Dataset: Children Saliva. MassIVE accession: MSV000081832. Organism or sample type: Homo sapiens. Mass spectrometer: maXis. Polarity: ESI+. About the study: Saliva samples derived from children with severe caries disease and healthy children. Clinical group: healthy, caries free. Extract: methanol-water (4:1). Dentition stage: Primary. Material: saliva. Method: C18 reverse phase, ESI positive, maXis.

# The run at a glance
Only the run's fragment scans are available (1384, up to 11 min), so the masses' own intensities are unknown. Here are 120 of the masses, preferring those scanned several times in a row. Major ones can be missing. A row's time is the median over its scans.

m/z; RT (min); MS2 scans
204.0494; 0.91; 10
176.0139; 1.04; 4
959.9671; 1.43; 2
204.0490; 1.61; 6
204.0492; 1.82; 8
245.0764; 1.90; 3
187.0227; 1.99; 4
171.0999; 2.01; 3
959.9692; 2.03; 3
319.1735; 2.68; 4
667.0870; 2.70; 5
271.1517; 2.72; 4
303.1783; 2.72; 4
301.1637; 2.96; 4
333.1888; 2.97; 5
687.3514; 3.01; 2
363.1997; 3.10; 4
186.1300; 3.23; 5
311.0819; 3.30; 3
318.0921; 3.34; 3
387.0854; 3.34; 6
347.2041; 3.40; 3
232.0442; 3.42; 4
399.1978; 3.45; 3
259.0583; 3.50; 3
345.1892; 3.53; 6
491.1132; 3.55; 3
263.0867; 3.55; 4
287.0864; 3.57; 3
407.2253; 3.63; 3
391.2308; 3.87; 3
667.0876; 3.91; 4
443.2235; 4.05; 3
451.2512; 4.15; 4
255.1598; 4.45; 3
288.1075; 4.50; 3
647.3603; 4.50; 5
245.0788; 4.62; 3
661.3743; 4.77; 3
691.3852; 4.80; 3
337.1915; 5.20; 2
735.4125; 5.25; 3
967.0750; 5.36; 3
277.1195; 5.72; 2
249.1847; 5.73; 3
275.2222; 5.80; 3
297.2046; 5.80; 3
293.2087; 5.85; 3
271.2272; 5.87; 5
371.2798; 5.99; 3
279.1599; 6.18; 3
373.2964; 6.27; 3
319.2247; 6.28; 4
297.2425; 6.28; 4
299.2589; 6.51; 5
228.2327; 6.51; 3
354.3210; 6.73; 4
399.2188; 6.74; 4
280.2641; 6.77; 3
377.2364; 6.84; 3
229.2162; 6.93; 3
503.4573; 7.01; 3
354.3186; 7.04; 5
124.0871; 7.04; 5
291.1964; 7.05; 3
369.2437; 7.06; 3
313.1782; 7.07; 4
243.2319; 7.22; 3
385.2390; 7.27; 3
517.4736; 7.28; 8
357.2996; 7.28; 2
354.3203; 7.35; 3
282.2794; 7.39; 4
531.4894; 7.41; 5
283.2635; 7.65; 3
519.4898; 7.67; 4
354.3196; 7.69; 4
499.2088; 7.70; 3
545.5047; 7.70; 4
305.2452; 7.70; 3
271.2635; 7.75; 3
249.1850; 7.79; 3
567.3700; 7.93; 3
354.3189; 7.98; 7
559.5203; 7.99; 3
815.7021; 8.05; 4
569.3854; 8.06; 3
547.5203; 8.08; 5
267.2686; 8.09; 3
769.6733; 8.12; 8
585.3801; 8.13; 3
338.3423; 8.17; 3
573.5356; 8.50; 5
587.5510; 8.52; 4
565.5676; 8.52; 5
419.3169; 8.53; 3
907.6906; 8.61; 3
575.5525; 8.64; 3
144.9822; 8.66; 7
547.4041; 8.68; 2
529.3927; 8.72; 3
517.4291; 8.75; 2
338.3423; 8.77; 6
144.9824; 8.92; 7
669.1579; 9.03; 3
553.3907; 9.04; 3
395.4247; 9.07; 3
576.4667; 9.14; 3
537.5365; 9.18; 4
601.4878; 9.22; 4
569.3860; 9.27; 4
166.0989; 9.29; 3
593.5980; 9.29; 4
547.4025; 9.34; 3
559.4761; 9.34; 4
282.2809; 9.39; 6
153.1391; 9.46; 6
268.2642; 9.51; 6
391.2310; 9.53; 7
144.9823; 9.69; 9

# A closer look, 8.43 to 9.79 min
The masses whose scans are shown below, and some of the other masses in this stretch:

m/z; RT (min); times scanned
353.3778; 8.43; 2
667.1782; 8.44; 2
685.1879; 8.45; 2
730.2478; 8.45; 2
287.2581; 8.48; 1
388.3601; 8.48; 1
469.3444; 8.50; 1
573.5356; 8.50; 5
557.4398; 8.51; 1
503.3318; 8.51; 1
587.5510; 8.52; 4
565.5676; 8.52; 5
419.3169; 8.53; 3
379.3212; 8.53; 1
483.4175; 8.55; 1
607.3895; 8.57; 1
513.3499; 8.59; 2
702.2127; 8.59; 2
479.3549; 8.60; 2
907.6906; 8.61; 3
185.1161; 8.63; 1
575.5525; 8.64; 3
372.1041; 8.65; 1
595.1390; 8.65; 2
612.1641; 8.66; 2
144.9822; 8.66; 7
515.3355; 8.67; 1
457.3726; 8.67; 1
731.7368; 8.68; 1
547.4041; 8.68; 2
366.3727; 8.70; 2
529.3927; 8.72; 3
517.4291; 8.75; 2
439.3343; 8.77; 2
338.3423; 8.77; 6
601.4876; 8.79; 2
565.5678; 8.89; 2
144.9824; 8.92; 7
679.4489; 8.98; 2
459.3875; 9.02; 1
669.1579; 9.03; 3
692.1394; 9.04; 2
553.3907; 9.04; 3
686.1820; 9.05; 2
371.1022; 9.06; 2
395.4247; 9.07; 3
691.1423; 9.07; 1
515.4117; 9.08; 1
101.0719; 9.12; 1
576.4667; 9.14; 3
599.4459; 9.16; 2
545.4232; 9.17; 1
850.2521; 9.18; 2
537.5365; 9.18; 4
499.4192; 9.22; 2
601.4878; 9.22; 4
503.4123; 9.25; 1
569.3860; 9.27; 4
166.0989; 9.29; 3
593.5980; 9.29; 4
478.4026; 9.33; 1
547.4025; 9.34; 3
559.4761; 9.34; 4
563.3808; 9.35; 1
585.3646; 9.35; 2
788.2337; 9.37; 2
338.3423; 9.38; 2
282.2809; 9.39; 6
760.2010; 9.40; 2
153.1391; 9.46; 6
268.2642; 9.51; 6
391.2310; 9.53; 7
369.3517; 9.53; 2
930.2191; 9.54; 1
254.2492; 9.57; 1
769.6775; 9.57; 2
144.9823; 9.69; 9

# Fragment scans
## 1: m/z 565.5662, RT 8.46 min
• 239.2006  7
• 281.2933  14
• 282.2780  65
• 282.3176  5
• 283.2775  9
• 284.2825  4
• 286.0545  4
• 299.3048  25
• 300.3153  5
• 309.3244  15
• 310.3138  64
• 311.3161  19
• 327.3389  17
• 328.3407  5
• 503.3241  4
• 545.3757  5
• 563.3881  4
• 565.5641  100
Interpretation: Likely N-[2-(hexadecanoylamino)ethyl]octadecanamide, CCCCCCCCCCCCCCCCCC(=O)NCCNC(=O)CCCCCCCCCCCCCCC or a close isomer (C36H72N2O2, [M+H]+). Confidence 0.75.
Fragment ions: 565.5641: C36H73N2O2+ precursor; 327.3389: C20H43N2O+; 309.3244: C20H41N2+; 299.3048: C18H39N2O+; 282.2780: C18H36NO+; 281.2933: C18H37N2+; 239.2006: C15H27O2+

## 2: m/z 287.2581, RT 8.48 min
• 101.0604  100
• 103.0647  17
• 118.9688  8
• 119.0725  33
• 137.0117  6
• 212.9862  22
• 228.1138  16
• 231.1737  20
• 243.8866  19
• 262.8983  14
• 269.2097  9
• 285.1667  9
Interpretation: Best ion formula, uncertain: C17H35O3+. Much of the strong signal is not assigned to this ion.

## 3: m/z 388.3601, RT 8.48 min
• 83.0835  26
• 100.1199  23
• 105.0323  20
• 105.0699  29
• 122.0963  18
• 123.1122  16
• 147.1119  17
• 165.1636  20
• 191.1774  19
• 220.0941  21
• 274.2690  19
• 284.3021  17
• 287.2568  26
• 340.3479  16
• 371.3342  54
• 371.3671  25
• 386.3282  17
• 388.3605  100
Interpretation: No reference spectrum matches. Formula: undetermined. Precursor loses NH3 to 371.3342. By mass alone: 165.1636 C12H21+, 147.1119 C6H15N2O2+, 122.0963 C8H12N+, 105.0699 C8H9+.

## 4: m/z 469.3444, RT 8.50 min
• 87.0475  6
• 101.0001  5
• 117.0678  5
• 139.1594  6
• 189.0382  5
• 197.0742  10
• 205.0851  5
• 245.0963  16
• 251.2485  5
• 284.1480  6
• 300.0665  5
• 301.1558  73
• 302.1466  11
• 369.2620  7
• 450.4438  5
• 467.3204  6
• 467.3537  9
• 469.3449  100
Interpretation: C27H50O4P+; most likely C27H49O4P as [M+H]+. No structure assigned. A better scan would help confirm this. Confidence 0.76.
Candidates for C27H49O4P [M+H]+, with the chance of each: CCCCCCCCCCCCOP(=O)(O)Cc1cc(C(C)(C)C)c(O)c(C(C)(C)C)c1: 33%; 2,6-ditert-butyl-4-(dihexoxyphosphorylmethyl)phenol, CCCCCCOP(=O)(Cc1cc(C(C)(C)C)c(O)c(C(C)(C)C)c1)OCCCCCC: 13%; not listed: 54%
Fragment ions: 469.3449: C27H50O4P+ precursor; 301.1558: C15H26O4P+; 101.0001: H6O4P+

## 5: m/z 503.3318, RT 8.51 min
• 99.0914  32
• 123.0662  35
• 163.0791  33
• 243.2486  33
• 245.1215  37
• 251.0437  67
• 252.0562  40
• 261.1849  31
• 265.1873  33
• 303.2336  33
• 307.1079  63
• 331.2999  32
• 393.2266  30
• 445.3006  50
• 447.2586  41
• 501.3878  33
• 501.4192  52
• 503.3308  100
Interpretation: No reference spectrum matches. Formula: undetermined. By mass alone: 99.0914 C5H11N2+.

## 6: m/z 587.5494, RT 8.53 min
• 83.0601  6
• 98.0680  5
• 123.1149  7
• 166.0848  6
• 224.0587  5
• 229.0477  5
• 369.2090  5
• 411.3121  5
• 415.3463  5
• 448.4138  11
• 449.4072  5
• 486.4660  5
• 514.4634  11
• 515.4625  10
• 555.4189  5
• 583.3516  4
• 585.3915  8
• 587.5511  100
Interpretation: Comes out with scan 1, and the two masses fit one molecule, C36H72N2O2, as [M+H]+ there and [M+Na]+ here. The ion is then C36H72N2NaO2+.

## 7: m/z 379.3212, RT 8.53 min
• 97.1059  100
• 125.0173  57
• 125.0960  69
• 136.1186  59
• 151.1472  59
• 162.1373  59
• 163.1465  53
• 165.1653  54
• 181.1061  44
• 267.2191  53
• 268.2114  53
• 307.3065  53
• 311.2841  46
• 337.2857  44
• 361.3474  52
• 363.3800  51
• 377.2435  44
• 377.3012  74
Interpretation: Best ion formula, uncertain: C24H43O3+. Much of the strong signal is not assigned to this ion.

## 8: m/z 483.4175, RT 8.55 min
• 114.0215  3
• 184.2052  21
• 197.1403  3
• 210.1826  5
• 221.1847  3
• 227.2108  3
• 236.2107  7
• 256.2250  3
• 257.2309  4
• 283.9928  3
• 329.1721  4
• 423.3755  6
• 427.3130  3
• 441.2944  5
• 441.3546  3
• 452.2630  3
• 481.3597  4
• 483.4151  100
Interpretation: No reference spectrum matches. Formula: undetermined.

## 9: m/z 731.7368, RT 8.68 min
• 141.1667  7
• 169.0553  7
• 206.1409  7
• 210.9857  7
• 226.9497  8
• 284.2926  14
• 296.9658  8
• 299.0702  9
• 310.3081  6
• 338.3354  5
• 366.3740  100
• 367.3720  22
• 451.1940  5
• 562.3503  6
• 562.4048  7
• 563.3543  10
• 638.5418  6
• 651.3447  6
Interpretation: Possibly a dimer of the ion at 366.3740. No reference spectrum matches. Candidate ion formulas, none certain: C48H95N2O2+, score 0.13.

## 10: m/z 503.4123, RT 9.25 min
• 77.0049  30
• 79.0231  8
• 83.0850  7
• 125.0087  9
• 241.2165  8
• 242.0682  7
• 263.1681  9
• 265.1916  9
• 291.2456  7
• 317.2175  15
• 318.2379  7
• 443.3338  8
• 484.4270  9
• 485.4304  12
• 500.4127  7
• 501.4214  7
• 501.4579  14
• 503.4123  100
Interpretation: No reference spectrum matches. Formula: undetermined. By mass alone: 83.0850 C6H11+.

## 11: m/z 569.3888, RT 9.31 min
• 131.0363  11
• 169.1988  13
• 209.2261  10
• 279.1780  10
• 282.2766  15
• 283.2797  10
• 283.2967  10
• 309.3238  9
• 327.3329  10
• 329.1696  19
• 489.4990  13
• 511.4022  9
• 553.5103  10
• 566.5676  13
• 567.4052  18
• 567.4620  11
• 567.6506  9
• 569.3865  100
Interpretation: Best ion formula, uncertain: C30H58NaO6S+. This ion alone may not settle the call.

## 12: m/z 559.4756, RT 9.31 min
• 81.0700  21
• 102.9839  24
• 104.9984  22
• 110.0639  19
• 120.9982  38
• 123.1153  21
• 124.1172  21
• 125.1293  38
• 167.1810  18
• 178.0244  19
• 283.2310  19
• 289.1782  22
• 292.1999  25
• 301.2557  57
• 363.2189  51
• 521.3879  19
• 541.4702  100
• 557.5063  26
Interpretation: Best ion formula, uncertain: C36H63O4+. A better scan would help confirm this. Much of the strong signal is not assigned to this ion.

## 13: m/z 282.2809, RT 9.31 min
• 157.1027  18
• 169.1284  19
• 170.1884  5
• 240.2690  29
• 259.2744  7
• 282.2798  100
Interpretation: Composition C18H36NO+; not identified further. A better scan would help confirm this.

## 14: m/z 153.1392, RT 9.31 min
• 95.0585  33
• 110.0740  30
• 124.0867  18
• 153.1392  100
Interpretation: Best ion formula, uncertain: C9H17N2+.

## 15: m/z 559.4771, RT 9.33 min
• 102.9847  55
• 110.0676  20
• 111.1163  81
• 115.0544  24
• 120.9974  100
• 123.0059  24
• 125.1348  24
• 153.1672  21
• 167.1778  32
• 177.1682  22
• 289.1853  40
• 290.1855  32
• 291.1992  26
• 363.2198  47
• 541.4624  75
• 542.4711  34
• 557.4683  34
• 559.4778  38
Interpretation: Best ion formula, uncertain: C36H63O4+. A better scan would help confirm this. Much of the strong signal is not assigned to this ion.

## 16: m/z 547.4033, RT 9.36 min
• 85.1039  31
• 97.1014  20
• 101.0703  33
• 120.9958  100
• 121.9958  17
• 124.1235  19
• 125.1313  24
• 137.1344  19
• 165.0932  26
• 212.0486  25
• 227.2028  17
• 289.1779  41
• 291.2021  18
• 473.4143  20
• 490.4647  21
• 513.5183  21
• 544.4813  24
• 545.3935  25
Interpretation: Best ion formula, uncertain: C30H59O6S+.

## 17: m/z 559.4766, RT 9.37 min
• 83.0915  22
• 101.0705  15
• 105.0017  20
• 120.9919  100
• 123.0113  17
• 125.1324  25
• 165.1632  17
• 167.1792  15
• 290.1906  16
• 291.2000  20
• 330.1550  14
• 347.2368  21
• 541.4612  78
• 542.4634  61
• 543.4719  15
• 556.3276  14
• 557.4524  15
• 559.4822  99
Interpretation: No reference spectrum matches. Formula: undetermined. By mass alone: 167.1792 C12H23+, 165.1632 C12H21+, 125.1324 C9H17+, 101.0705 C4H9N2O+.

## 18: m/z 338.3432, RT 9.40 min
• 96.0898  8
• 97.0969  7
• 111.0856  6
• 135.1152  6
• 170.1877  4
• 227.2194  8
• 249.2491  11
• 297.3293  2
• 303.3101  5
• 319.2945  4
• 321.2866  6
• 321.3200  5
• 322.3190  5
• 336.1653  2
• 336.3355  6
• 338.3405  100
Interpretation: Best ion formula, uncertain: C22H44NO+. A better scan would help confirm this.

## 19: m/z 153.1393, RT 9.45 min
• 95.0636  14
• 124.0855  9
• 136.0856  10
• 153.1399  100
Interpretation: Best ion formula, uncertain: C9H17N2+. A better scan would help confirm this.

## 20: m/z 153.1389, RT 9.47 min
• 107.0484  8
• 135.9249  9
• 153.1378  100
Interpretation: Best ion formula, uncertain: C9H17N2+. A better scan would help confirm this.

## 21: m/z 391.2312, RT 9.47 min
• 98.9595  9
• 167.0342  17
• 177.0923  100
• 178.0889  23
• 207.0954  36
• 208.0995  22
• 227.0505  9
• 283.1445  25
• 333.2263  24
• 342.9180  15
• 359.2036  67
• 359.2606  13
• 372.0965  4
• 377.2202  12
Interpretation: [M+H]+ of C15H30N6O6, probably Hexa(methoxymethyl)melamine, COCN(COC)c1nc(N(COC)COC)nc(N(COC)COC)n1.

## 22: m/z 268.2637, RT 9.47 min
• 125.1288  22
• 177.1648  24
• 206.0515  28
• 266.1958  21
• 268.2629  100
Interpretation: Best ion formula, uncertain: C17H34NO+.

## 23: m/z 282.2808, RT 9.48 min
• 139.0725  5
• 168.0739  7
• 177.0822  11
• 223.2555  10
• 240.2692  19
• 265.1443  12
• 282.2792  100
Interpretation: Best ion formula, uncertain: C18H36NO+.

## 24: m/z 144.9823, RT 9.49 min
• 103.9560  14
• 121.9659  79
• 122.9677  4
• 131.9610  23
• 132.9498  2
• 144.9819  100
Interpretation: Reads as iron adduct ion (FeC3H7NO2+). A better scan would help confirm this. Confidence 0.87.

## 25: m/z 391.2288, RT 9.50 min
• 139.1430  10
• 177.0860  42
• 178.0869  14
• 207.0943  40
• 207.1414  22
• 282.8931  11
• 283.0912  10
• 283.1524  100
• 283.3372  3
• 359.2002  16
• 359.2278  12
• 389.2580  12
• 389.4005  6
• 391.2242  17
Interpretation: [M+H]+ of C15H30N6O6, probably Hexa(methoxymethyl)melamine, COCN(COC)c1nc(N(COC)COC)nc(N(COC)COC)n1. A better scan would help confirm this. Confidence 0.78.
Candidates for C15H30N6O6 [M+H]+, with the chance of each: Hexa(methoxymethyl)melamine, COCN(COC)c1nc(N(COC)COC)nc(N(COC)COC)n1: 78%; not listed: 22%
Fragment ions: 283.1524: C13H21N3O4+•; 177.0860: C6H13N2O4+

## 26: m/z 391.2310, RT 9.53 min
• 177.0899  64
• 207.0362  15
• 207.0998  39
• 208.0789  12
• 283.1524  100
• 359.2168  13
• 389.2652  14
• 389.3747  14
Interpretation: Likely Hexa(methoxymethyl)melamine, COCN(COC)c1nc(N(COC)COC)nc(N(COC)COC)n1 or a close isomer (C15H30N6O6, [M+H]+). Confidence 0.85.
Candidates for C15H30N6O6 [M+H]+, with the chance of each: Hexa(methoxymethyl)melamine, COCN(COC)c1nc(N(COC)COC)nc(N(COC)COC)n1: 46%; not listed: 54%
Fragment ions: 283.1524: C13H21N3O4+•; 207.0362: C4H7N4O6+

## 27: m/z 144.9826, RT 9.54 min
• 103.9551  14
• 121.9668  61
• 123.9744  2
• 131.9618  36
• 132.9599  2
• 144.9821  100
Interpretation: Reads as inorganic or metal-containing ion. Confidence 0.80.

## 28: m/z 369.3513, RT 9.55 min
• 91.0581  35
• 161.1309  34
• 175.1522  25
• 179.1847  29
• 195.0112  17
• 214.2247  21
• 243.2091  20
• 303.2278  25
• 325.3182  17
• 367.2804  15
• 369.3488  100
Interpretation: Composition C27H45+; not identified further. A better scan would help confirm this.

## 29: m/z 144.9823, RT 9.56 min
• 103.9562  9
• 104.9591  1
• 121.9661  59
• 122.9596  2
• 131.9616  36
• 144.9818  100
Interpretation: Reads as inorganic or metal-containing ion. Confidence 0.80.

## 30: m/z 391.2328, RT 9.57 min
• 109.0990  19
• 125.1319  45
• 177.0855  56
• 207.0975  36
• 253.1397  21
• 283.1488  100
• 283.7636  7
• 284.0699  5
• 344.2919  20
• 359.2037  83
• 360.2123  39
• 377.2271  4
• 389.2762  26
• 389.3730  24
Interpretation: Likely Hexa(methoxymethyl)melamine, COCN(COC)c1nc(N(COC)COC)nc(N(COC)COC)n1 or a close isomer (C15H30N6O6, [M+H]+). Confidence 0.86.
Candidates for C15H30N6O6 [M+H]+, with the chance of each: Hexa(methoxymethyl)melamine, COCN(COC)c1nc(N(COC)COC)nc(N(COC)COC)n1: 44%; not listed: 56%
Fragment ions: 360.2123: C14H28N6O5+•; 359.2037: C14H27N6O5+ loss of CH4O; 253.1397: C9H21N2O6+; 125.1319: C9H17+

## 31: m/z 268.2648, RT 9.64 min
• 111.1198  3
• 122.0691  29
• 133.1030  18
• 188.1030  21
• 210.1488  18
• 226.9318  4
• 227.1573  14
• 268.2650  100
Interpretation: Best ion formula, uncertain: C17H34NO+. A better scan would help confirm this.

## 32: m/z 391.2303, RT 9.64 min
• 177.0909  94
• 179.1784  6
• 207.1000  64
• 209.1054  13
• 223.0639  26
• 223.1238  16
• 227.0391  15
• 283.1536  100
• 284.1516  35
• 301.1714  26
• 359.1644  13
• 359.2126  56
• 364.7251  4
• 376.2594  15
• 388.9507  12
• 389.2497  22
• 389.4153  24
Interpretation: [M+H]+ of C15H30N6O6, probably Hexa(methoxymethyl)melamine, COCN(COC)c1nc(N(COC)COC)nc(N(COC)COC)n1.

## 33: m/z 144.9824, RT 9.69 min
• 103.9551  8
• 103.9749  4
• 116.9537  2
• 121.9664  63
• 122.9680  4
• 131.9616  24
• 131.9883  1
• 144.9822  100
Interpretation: Reads as iron adduct ion (FeC3H7NO2+). A better scan would help confirm this. Confidence 0.91.

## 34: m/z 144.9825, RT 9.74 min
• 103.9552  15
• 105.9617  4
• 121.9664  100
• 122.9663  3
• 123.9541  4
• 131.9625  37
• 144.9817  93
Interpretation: Reads as inorganic or metal-containing ion. Confidence 0.80.

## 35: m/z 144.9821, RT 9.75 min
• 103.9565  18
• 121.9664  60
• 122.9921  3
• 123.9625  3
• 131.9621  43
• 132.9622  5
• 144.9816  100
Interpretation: Reads as inorganic or metal-containing ion. Confidence 0.80.

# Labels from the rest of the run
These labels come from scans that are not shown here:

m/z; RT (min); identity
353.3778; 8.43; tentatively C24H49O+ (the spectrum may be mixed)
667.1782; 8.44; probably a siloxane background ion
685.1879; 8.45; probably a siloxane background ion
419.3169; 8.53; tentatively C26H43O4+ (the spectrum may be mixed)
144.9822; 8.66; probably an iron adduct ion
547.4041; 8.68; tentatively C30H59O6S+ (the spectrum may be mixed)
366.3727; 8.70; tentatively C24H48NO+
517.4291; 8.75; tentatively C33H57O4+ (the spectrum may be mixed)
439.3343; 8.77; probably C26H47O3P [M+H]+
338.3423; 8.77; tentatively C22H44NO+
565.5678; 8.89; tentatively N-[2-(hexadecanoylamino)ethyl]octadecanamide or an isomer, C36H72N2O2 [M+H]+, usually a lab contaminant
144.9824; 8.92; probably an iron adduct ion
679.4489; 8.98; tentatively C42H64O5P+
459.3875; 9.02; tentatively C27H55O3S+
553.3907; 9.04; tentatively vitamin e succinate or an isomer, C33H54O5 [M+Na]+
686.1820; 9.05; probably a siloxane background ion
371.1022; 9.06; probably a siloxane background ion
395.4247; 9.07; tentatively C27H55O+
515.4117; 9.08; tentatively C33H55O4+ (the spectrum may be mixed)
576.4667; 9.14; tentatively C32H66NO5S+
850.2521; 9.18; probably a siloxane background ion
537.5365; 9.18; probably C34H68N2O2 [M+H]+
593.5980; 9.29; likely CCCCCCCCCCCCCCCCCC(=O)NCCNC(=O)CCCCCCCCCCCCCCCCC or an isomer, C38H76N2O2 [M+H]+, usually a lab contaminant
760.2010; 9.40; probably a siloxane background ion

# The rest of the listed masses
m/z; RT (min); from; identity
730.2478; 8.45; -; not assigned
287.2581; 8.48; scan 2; tentatively C17H35O3+ (the spectrum may be mixed)
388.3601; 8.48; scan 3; not assigned
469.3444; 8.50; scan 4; probably C27H49O4P [M+H]+
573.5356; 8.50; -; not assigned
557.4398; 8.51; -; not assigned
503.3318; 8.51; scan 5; not assigned
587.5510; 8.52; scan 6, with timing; probably [M+Na]+ of the molecule that gives 565.5676 (likely N-[2-(hexadecanoylamino)ethyl]octadecanamide or an isomer), usually a lab contaminant
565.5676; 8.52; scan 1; likely N-[2-(hexadecanoylamino)ethyl]octadecanamide or an isomer, C36H72N2O2 [M+H]+, usually a lab contaminant
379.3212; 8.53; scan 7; tentatively C24H43O3+ (the spectrum may be mixed)
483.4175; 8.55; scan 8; not assigned
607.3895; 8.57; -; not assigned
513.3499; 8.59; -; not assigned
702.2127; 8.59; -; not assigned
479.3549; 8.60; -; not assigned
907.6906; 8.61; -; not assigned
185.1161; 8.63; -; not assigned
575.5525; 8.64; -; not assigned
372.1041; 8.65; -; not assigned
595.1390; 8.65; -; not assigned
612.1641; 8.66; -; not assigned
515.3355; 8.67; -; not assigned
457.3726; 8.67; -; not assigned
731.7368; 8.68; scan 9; not assigned
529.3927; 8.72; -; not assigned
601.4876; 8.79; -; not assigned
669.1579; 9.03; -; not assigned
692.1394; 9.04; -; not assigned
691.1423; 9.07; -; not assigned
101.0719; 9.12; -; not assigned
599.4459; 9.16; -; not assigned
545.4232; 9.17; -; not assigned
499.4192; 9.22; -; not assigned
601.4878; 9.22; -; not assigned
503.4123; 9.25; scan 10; not assigned
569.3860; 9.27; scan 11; tentatively C30H58NaO6S+
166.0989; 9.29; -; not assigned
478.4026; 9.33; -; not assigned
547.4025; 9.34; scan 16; tentatively C30H59O6S+
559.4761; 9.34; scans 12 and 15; tentatively C36H63O4+ (the spectrum may be mixed)
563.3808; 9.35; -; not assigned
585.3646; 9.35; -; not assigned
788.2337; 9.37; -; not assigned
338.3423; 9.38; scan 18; tentatively C22H44NO+
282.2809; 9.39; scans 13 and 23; probably C18H36NO+
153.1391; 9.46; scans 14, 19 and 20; tentatively C9H17N2+
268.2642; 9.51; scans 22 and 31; tentatively C17H34NO+
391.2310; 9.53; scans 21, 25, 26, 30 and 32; likely Hexa(methoxymethyl)melamine, C15H30N6O6 [M+H]+, usually a lab contaminant
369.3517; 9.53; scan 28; probably C27H45+
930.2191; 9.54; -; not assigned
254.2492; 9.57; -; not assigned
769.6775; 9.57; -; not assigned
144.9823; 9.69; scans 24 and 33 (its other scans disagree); probably an iron adduct ion

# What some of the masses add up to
- At 8.52 min, 2 masses probably come from one molecule, likely N-[2-(hexadecanoylamino)ethyl]octadecanamide or an isomer (C36H72N2O2), usually a lab contaminant: 565.5676 [M+H]+ and 587.5510 [M+Na]+.